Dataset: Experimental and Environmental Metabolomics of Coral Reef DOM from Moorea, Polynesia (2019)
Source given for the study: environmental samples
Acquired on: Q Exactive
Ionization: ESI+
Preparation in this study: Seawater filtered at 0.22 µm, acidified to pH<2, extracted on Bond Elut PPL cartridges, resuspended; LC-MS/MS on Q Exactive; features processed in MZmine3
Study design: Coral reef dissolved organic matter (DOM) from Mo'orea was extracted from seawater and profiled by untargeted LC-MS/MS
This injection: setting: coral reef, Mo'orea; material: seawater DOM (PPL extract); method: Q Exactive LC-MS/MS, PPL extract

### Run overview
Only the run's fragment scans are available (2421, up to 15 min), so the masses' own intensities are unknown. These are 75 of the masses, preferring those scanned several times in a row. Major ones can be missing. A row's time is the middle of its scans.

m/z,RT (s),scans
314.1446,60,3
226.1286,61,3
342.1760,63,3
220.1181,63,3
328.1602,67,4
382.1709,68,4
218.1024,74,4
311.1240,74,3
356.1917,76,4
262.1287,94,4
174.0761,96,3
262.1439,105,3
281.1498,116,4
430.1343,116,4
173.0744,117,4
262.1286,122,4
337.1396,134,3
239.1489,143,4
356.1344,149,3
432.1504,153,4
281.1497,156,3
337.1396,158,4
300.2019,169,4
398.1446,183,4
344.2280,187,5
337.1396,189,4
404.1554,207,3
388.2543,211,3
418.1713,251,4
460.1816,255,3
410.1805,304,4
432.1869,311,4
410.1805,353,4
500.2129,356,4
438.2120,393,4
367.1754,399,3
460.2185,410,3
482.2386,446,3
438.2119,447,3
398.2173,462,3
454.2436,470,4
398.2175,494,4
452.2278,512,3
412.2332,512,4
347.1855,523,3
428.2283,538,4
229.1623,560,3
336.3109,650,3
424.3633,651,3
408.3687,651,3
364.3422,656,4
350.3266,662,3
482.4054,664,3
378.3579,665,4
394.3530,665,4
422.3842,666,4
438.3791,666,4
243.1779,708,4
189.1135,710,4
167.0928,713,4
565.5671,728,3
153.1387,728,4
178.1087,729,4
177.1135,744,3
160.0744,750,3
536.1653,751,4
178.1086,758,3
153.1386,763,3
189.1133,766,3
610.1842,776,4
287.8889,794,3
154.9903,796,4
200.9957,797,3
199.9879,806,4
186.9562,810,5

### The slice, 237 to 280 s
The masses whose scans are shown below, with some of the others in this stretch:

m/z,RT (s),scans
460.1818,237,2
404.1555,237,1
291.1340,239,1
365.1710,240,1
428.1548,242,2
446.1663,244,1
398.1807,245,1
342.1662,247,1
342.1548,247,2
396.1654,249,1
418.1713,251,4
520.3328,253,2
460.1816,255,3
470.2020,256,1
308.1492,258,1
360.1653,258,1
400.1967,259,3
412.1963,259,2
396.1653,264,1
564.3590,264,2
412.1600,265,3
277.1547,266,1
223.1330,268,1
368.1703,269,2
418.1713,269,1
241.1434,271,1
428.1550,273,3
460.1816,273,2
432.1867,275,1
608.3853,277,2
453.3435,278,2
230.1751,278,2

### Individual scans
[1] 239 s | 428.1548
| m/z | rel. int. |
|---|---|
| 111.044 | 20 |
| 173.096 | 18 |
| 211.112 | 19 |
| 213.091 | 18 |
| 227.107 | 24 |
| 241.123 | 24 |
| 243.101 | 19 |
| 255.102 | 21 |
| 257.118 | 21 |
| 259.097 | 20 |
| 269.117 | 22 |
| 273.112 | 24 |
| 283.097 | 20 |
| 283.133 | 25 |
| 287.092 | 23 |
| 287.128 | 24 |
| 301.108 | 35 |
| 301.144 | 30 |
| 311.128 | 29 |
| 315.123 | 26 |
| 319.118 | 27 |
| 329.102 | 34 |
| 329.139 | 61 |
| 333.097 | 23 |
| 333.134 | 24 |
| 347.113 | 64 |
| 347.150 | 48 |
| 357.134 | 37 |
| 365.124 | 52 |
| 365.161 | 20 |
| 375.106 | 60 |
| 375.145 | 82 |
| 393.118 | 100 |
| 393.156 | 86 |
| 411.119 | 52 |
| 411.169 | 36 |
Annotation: Likely formula C19H22O10 ([M+NH4]+, ion C19H26NO10+).
Annotated peaks:
- 111.044 C6H7O2+
- 173.096 C12H13O+
- 211.112 C15H15O+
- 213.091 C14H13O2+
- 227.107 C15H15O2+
- 241.123 C16H17O2+
- 243.101 C15H15O3+
- 255.102 C16H15O3+
- 257.118 C16H17O3+
- 259.097 C15H15O4+
- 269.117 C17H17O3+
- 273.112 C16H17O4+
- 283.097 C17H15O4+
- 283.133 C18H19O3+
- 287.092 C16H15O5+
- 287.128 C17H19O4+
- 301.108 C17H17O5+
- 301.144 C18H21O4+
- 315.123 C18H19O5+
- 319.118 C17H19O6+
- 329.102 C18H17O6+
- 333.097 C17H17O7+
- 333.134 C18H21O6+
- 347.113 C18H19O7+
- 365.124 C18H21O8+
- 393.118 C19H21O9+

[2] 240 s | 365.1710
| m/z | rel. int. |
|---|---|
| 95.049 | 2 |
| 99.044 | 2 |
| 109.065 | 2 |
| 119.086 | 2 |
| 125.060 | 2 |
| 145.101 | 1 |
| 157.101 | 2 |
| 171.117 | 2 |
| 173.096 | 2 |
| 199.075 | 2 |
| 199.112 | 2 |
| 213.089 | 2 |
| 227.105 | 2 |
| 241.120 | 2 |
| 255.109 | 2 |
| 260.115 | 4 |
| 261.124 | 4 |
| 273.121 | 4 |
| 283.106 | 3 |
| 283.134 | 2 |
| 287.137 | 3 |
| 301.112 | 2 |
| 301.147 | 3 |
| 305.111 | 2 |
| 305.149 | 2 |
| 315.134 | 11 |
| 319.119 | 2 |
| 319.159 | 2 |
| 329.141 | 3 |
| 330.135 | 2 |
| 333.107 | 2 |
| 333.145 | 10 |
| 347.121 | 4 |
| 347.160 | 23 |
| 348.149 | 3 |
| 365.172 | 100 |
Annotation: Likely formula C18H24N2O6 ([M+H]+, ion C18H25N2O6+).
Annotated peaks:
- 95.049 C6H7O+
- 99.044 C5H7O2+
- 109.065 C7H9O+
- 119.086 C9H11+
- 125.060 C7H9O2+
- 145.101 C11H13+
- 157.101 C12H13+
- 171.117 C13H15+
- 173.096 C12H13O+
- 199.075 C13H11O2+
- 199.112 C14H15O+
- 261.124 C14H17N2O3+
- 273.121 C12H19NO6+•
- 283.106 C13H17NO6+•
- 287.137 C13H21NO6+•
- 305.149 C16H21N2O4+
- 315.134 C17H19N2O4+
- 333.145 C17H21N2O5+
- 347.160 C18H23N2O5+
- 365.172 C18H25N2O6+ (precursor)

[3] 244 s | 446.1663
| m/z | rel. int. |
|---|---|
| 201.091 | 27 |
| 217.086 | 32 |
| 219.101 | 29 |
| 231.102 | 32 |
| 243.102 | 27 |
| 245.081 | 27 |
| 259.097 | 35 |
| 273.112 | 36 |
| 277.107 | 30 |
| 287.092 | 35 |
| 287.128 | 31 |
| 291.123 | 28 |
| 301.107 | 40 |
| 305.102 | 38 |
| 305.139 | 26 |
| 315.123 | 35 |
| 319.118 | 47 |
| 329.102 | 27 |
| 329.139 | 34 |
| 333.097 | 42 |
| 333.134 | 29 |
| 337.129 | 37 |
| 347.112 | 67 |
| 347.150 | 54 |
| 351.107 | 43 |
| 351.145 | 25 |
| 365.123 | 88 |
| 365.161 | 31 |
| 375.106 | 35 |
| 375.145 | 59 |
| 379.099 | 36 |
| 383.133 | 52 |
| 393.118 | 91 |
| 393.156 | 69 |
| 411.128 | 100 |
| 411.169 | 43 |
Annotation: Tentative composition C19H28NO11+.
Annotated peaks:
- 201.091 C13H13O2+
- 217.086 C13H13O3+
- 219.101 C13H15O3+
- 231.102 C14H15O3+
- 243.102 C15H15O3+
- 245.081 C14H13O4+
- 273.112 C16H17O4+
- 277.107 C15H17O5+
- 287.092 C16H15O5+
- 287.128 C17H19O4+
- 291.123 C16H19O5+
- 301.107 C17H17O5+
- 305.102 C16H17O6+
- 305.139 C17H21O5+
- 315.123 C18H19O5+
- 319.118 C17H19O6+
- 329.102 C18H17O6+
- 333.097 C17H17O7+
- 333.134 C18H21O6+
- 337.129 C17H21O7+
- 347.112 C18H19O7+
- 351.107 C17H19O8+
- 351.145 C18H23O7+
- 365.123 C18H21O8+
- 393.118 C19H21O9+
- 411.128 C19H23O10+

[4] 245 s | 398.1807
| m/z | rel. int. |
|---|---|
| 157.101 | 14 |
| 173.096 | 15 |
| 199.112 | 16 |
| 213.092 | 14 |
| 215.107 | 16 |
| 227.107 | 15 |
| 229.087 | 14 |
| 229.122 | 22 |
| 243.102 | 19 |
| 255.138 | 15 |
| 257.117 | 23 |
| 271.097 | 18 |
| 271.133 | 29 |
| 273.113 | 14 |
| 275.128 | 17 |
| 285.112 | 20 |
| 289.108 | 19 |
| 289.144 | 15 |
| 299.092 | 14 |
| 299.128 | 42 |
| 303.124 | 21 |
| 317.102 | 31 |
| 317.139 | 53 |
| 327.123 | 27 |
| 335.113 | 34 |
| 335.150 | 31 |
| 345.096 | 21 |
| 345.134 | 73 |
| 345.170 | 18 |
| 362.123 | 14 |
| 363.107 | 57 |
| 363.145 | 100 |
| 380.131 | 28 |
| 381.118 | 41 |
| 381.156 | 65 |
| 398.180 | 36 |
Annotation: Likely formula C19H24O8 ([M+NH4]+, ion C19H28NO8+).
Annotated peaks:
- 157.101 C12H13+
- 173.096 C12H13O+
- 199.112 C14H15O+
- 213.092 C14H13O2+
- 215.107 C14H15O2+
- 229.122 C15H17O2+
- 255.138 C17H19O2+
- 257.117 C16H17O3+
- 271.097 C16H15O4+
- 271.133 C17H19O3+
- 273.113 C16H17O4+
- 275.128 C16H19O4+
- 285.112 C17H17O4+
- 289.108 C16H17O5+
- 289.144 C17H21O4+
- 299.092 C17H15O5+
- 299.128 C18H19O4+
- 303.124 C17H19O5+
- 317.102 C17H17O6+
- 317.139 C18H21O5+
- 327.123 C19H19O5+
- 335.113 C17H19O7+
- 345.134 C19H21O6+
- 398.180 C19H28NO8+ (precursor)

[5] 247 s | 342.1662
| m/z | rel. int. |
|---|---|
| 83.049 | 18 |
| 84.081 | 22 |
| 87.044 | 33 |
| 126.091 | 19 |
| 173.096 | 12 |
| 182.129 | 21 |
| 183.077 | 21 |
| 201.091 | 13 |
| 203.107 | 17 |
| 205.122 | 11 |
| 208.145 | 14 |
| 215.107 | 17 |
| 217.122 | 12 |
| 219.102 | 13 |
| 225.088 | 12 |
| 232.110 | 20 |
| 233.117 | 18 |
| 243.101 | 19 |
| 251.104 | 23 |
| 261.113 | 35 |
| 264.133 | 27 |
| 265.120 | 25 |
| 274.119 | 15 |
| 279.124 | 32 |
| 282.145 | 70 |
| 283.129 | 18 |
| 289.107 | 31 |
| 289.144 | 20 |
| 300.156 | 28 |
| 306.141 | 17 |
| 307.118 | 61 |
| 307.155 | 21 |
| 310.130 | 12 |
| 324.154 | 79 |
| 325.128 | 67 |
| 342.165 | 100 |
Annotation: Tentative composition C15H24N3O6+.
Annotated peaks:
- 83.049 C5H7O+
- 84.081 C5H10N+
- 87.044 C4H7O2+
- 126.091 C7H12NO+
- 173.096 C12H13O+
- 182.129 C9H16N3O+
- 183.077 C8H11N2O3+
- 201.091 C13H13O2+
- 203.107 C13H15O2+
- 205.122 C13H17O2+
- 208.145 C11H18N3O+
- 215.107 C14H15O2+
- 217.122 C14H17O2+
- 219.102 C13H15O3+
- 232.110 C14H16O3+•
- 233.117 C14H17O3+
- 243.101 C13H13N3O2+•
- 274.119 C14H16N3O3+
- 282.145 C13H20N3O4+
- 283.129 C13H19N2O5+
- 300.156 C13H22N3O5+
- 342.165 C15H24N3O6+ (precursor)

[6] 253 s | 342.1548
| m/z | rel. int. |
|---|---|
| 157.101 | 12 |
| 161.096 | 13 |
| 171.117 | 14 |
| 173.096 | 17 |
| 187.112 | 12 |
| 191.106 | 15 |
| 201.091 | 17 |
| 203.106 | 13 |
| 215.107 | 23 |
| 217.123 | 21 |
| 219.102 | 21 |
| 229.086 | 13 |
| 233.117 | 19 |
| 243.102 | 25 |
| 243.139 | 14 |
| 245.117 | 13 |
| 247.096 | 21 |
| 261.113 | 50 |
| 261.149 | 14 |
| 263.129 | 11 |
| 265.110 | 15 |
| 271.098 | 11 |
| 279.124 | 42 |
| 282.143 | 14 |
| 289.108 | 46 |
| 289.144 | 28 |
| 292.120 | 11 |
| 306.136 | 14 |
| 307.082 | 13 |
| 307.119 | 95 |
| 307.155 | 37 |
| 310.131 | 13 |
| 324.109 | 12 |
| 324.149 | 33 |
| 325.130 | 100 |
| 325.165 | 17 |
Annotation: Likely formula C16H20O7 ([M+NH4]+, ion C16H24NO7+).

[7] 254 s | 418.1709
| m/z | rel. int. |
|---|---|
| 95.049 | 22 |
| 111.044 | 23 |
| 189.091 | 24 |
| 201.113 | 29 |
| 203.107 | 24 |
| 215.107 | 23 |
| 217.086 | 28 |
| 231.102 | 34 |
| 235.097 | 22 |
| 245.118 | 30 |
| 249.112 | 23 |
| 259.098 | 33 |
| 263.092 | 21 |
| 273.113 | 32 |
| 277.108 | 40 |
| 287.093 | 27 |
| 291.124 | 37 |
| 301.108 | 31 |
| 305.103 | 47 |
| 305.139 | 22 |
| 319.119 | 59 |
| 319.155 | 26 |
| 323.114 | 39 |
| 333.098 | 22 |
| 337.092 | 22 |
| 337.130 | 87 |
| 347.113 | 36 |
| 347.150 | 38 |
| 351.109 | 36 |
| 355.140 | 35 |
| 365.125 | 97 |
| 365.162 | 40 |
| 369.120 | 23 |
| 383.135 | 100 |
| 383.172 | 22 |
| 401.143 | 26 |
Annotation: Likely formula C18H24O10 ([M+NH4]+, ion C18H28NO10+).

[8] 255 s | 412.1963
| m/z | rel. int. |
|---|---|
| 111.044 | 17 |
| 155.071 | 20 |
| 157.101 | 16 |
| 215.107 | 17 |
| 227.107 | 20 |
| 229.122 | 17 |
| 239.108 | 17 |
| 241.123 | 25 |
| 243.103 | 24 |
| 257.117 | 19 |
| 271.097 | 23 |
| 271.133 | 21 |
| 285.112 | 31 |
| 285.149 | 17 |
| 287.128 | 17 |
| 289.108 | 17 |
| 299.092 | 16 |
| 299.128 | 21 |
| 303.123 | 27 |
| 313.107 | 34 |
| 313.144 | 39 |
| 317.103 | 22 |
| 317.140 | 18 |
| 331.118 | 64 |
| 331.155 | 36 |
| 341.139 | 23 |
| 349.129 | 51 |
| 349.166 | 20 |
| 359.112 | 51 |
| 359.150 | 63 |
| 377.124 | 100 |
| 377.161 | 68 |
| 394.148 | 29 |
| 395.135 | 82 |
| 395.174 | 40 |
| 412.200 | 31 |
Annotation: Likely formula C20H26O8 ([M+NH4]+, ion C20H30NO8+).
Annotated peaks:
- 111.044 C6H7O2+
- 155.071 C8H11O3+
- 157.101 C12H13+
- 215.107 C14H15O2+
- 229.122 C15H17O2+
- 271.133 C17H19O3+
- 285.112 C17H17O4+
- 285.149 C18H21O3+
- 287.128 C17H19O4+
- 299.092 C17H15O5+
- 299.128 C18H19O4+
- 303.123 C17H19O5+
- 313.107 C18H17O5+
- 313.144 C19H21O4+
- 331.118 C18H19O6+
- 331.155 C19H23O5+
- 341.139 C20H21O5+
- 349.129 C18H21O7+
- 359.150 C20H23O6+
- 412.200 C20H30NO8+ (precursor)

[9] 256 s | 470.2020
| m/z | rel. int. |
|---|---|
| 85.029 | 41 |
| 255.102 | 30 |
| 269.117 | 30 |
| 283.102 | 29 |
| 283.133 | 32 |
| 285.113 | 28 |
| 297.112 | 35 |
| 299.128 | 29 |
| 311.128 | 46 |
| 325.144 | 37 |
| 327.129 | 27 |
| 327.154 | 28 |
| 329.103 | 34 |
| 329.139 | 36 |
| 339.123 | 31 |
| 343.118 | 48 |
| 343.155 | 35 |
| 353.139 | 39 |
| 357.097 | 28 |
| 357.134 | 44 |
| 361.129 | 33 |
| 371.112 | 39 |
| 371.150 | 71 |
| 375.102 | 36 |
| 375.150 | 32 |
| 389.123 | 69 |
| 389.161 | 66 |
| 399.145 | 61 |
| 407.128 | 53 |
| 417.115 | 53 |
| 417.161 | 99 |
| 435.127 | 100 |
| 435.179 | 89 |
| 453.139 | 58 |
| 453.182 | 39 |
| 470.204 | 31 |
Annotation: Composition C22H32NO10+; not identified further.
Annotated peaks:
- 85.029 C4H5O2+
- 255.102 C16H15O3+
- 283.102 C10H19O9+
- 311.128 C19H19O4+
- 325.144 C20H21O4+
- 327.129 C12H23O10+
- 329.139 C19H21O5+
- 339.123 C20H19O5+
- 343.118 C19H19O6+
- 343.155 C20H23O5+
- 353.139 C21H21O5+
- 357.097 C19H17O7+
- 357.134 C20H21O6+
- 361.129 C19H21O7+
- 371.112 C20H19O7+
- 371.150 C21H23O6+
- 389.123 C20H21O8+
- 399.145 C22H23O7+
- 470.204 C22H32NO10+ (precursor)

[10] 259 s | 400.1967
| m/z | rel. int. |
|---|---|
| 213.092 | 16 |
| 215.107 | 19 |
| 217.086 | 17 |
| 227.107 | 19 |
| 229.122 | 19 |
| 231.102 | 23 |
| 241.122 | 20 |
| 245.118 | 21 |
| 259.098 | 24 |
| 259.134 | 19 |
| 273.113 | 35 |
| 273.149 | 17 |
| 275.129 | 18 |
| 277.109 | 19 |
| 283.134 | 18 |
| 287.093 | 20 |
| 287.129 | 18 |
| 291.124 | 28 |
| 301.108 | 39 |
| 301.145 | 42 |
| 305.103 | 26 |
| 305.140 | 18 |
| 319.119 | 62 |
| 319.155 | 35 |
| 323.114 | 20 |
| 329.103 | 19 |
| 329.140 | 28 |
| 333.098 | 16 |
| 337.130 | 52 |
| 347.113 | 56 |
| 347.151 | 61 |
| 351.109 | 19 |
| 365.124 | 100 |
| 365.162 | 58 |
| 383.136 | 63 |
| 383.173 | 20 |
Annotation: Likely formula C19H26O8 ([M+NH4]+, ion C19H30NO8+).

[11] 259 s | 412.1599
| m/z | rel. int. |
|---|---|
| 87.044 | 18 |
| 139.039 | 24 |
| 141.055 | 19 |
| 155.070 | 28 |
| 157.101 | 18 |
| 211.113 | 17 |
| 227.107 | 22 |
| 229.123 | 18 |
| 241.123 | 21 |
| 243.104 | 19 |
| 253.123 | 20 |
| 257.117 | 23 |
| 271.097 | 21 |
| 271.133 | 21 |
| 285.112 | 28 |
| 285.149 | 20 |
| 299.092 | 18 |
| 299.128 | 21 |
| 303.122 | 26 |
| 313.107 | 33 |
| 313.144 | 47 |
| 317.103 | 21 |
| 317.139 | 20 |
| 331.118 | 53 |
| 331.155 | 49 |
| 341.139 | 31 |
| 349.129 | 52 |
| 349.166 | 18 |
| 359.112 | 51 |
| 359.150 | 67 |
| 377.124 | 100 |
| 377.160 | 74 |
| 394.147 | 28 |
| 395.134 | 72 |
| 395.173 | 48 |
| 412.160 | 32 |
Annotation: Likely formula C19H22O9 ([M+NH4]+, ion C19H26NO9+).
Annotated peaks:
- 87.044 C4H7O2+
- 139.039 C7H7O3+
- 141.055 C7H9O3+
- 155.070 C8H11O3+
- 157.101 C12H13+
- 211.113 C15H15O+
- 227.107 C15H15O2+
- 229.123 C15H17O2+
- 241.123 C16H17O2+
- 243.104 C18H13N+•
- 253.123 C17H17O2+
- 257.117 C16H17O3+
- 271.097 C16H15O4+
- 271.133 C17H19O3+
- 285.112 C17H17O4+
- 285.149 C18H21O3+
- 299.092 C17H15O5+
- 299.128 C18H19O4+
- 303.122 C17H19O5+
- 313.107 C18H17O5+
- 317.103 C17H17O6+
- 317.139 C18H21O5+
- 331.118 C18H19O6+
- 349.129 C18H21O7+
- 359.112 C19H19O7+
- 377.124 C19H21O8+
- 395.134 C19H23O9+
- 412.160 C19H26NO9+ (precursor)

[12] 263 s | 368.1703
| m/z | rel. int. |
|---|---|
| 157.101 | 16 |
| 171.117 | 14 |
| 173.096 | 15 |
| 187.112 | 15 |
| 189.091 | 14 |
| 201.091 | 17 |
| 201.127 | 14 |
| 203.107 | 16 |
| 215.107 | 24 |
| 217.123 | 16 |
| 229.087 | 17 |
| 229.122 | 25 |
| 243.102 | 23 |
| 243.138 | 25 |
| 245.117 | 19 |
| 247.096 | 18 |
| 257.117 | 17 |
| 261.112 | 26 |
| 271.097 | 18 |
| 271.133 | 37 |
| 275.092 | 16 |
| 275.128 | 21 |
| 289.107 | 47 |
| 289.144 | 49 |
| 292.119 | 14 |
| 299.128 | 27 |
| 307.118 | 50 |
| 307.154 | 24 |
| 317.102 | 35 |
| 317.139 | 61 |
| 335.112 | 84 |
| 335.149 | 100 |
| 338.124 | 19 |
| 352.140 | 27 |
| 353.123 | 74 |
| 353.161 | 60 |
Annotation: Tentative composition C18H26NO7+.
Annotated peaks:
- 157.101 C12H13+
- 171.117 C13H15+
- 173.096 C12H13O+
- 187.112 C13H15O+
- 189.091 C12H13O2+
- 201.091 C13H13O2+
- 201.127 C14H17O+
- 203.107 C13H15O2+
- 215.107 C14H15O2+
- 217.123 C14H17O2+
- 229.122 C15H17O2+
- 243.102 C15H15O3+
- 243.138 C16H19O2+
- 245.117 C15H17O3+
- 247.096 C14H15O4+
- 257.117 C16H17O3+
- 261.112 C15H17O4+
- 271.097 C16H15O4+
- 271.133 C17H19O3+
- 275.092 C15H15O5+
- 275.128 C16H19O4+
- 289.107 C16H17O5+
- 289.144 C17H21O4+
- 292.119 C15H18NO5+
- 307.118 C16H19O6+
- 307.154 C17H23O5+
- 338.124 C16H20NO7+

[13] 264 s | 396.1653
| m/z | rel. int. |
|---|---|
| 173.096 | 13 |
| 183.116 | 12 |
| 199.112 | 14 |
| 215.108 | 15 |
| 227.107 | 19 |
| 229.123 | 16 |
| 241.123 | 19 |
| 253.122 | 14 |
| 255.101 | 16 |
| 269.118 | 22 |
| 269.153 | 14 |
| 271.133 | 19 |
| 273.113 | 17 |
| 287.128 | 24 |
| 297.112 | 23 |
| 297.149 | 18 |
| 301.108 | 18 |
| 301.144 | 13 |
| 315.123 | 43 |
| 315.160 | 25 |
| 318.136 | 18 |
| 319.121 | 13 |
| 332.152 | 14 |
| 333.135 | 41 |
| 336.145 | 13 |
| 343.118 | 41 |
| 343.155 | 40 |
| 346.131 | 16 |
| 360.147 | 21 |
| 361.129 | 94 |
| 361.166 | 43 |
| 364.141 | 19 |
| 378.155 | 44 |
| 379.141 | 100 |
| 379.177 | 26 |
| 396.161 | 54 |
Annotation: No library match. No confident formula. Mass differences fit H2O to 378.155, H2O + NH3 to 361.129, C2H4O2 to 336.145.

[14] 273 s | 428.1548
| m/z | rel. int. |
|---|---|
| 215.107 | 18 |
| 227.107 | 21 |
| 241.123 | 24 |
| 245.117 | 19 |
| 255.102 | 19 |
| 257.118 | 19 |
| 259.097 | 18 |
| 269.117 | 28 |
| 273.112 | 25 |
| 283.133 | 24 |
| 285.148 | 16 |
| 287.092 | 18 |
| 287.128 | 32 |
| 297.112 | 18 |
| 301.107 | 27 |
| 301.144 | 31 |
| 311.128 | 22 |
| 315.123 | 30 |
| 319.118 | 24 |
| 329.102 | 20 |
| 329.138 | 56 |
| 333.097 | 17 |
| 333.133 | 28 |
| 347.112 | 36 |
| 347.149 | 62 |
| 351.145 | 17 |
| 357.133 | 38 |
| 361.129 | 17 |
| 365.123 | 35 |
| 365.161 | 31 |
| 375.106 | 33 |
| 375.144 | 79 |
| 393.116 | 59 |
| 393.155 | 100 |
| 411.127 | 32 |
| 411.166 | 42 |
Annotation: Likely formula C19H22O10 ([M+NH4]+, ion C19H26NO10+).
Annotated peaks:
- 215.107 C14H15O2+
- 227.107 C15H15O2+
- 241.123 C16H17O2+
- 245.117 C15H17O3+
- 255.102 C16H15O3+
- 257.118 C16H17O3+
- 259.097 C15H15O4+
- 269.117 C17H17O3+
- 273.112 C16H17O4+
- 283.133 C18H19O3+
- 285.148 C18H21O3+
- 287.092 C16H15O5+
- 287.128 C17H19O4+
- 297.112 C18H17O4+
- 301.107 C17H17O5+
- 301.144 C18H21O4+
- 315.123 C18H19O5+
- 319.118 C17H19O6+
- 329.102 C18H17O6+
- 333.097 C17H17O7+
- 333.133 C18H21O6+
- 347.112 C18H19O7+
- 351.145 C18H23O7+
- 365.123 C18H21O8+

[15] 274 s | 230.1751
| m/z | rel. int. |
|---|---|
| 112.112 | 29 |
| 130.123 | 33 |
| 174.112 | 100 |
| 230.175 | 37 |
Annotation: [M+H]+ of C12H23NO3, probably Icaridin, CCC(C)OC(=O)N1CCCCC1CCO. Likely class: Piperidines.
Annotated peaks:
- 112.112 C7H14N+
- 130.123 C7H16NO+ from *N1CCCCC1CCO
- 174.112 C8H16NO3+ from *OC(=O)N1CCCCC1CCO
- 230.175 C12H24NO3+ (precursor)
Chance of each structure for C12H23NO3 [M+H]+:
- 0.81 Icaridin, CCC(C)OC(=O)N1CCCCC1CCO
- 0.19 something else

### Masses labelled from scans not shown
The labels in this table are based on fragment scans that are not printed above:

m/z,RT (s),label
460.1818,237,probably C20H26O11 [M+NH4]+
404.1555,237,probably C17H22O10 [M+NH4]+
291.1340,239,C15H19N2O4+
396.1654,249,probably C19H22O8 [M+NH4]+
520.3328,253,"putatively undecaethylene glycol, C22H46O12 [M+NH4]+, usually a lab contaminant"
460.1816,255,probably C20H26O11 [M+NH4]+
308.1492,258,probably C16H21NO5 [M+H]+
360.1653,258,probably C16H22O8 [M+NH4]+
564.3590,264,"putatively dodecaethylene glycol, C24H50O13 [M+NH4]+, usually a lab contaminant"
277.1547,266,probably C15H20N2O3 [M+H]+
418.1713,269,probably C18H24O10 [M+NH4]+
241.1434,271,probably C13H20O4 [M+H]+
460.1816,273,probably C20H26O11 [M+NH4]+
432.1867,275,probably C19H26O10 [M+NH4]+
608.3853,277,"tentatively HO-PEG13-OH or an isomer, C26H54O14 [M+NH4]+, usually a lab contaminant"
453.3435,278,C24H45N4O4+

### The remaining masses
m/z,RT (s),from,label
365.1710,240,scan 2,probably C18H24N2O6 [M+H]+
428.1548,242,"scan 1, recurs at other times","probably C19H22O10 [M+NH4]+ (perhaps background, or a peak's tail)"
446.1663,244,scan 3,tentatively C19H28NO11+
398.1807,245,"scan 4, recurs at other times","probably C19H24O8 [M+NH4]+ (perhaps background, or a peak's tail)"
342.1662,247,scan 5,tentatively C15H24N3O6+
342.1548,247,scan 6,probably C16H20O7 [M+NH4]+
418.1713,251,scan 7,probably C18H24O10 [M+NH4]+
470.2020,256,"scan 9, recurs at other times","C22H32NO10+ (perhaps background, or a peak's tail)"
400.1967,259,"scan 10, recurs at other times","probably C19H26O8 [M+NH4]+ (perhaps background, or a peak's tail)"
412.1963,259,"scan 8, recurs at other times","probably C20H26O8 [M+NH4]+ (perhaps background, or a peak's tail)"
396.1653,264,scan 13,no label
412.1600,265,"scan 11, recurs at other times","probably C19H22O9 [M+NH4]+ (perhaps background, or a peak's tail)"
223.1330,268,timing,probably [M+H-H2O]+ of the molecule that gives 241.1434 (C13H20O4)
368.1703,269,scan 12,tentatively C18H26NO7+
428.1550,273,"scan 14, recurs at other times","probably C19H22O10 [M+NH4]+ (perhaps background, or a peak's tail)"
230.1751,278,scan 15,"likely Icaridin, C12H23NO3 [M+H]+"

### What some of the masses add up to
- At 271 s, 2 masses probably come from one molecule, C13H20O4: 241.1434 [M+H]+ and 223.1330 [M+H-H2O]+.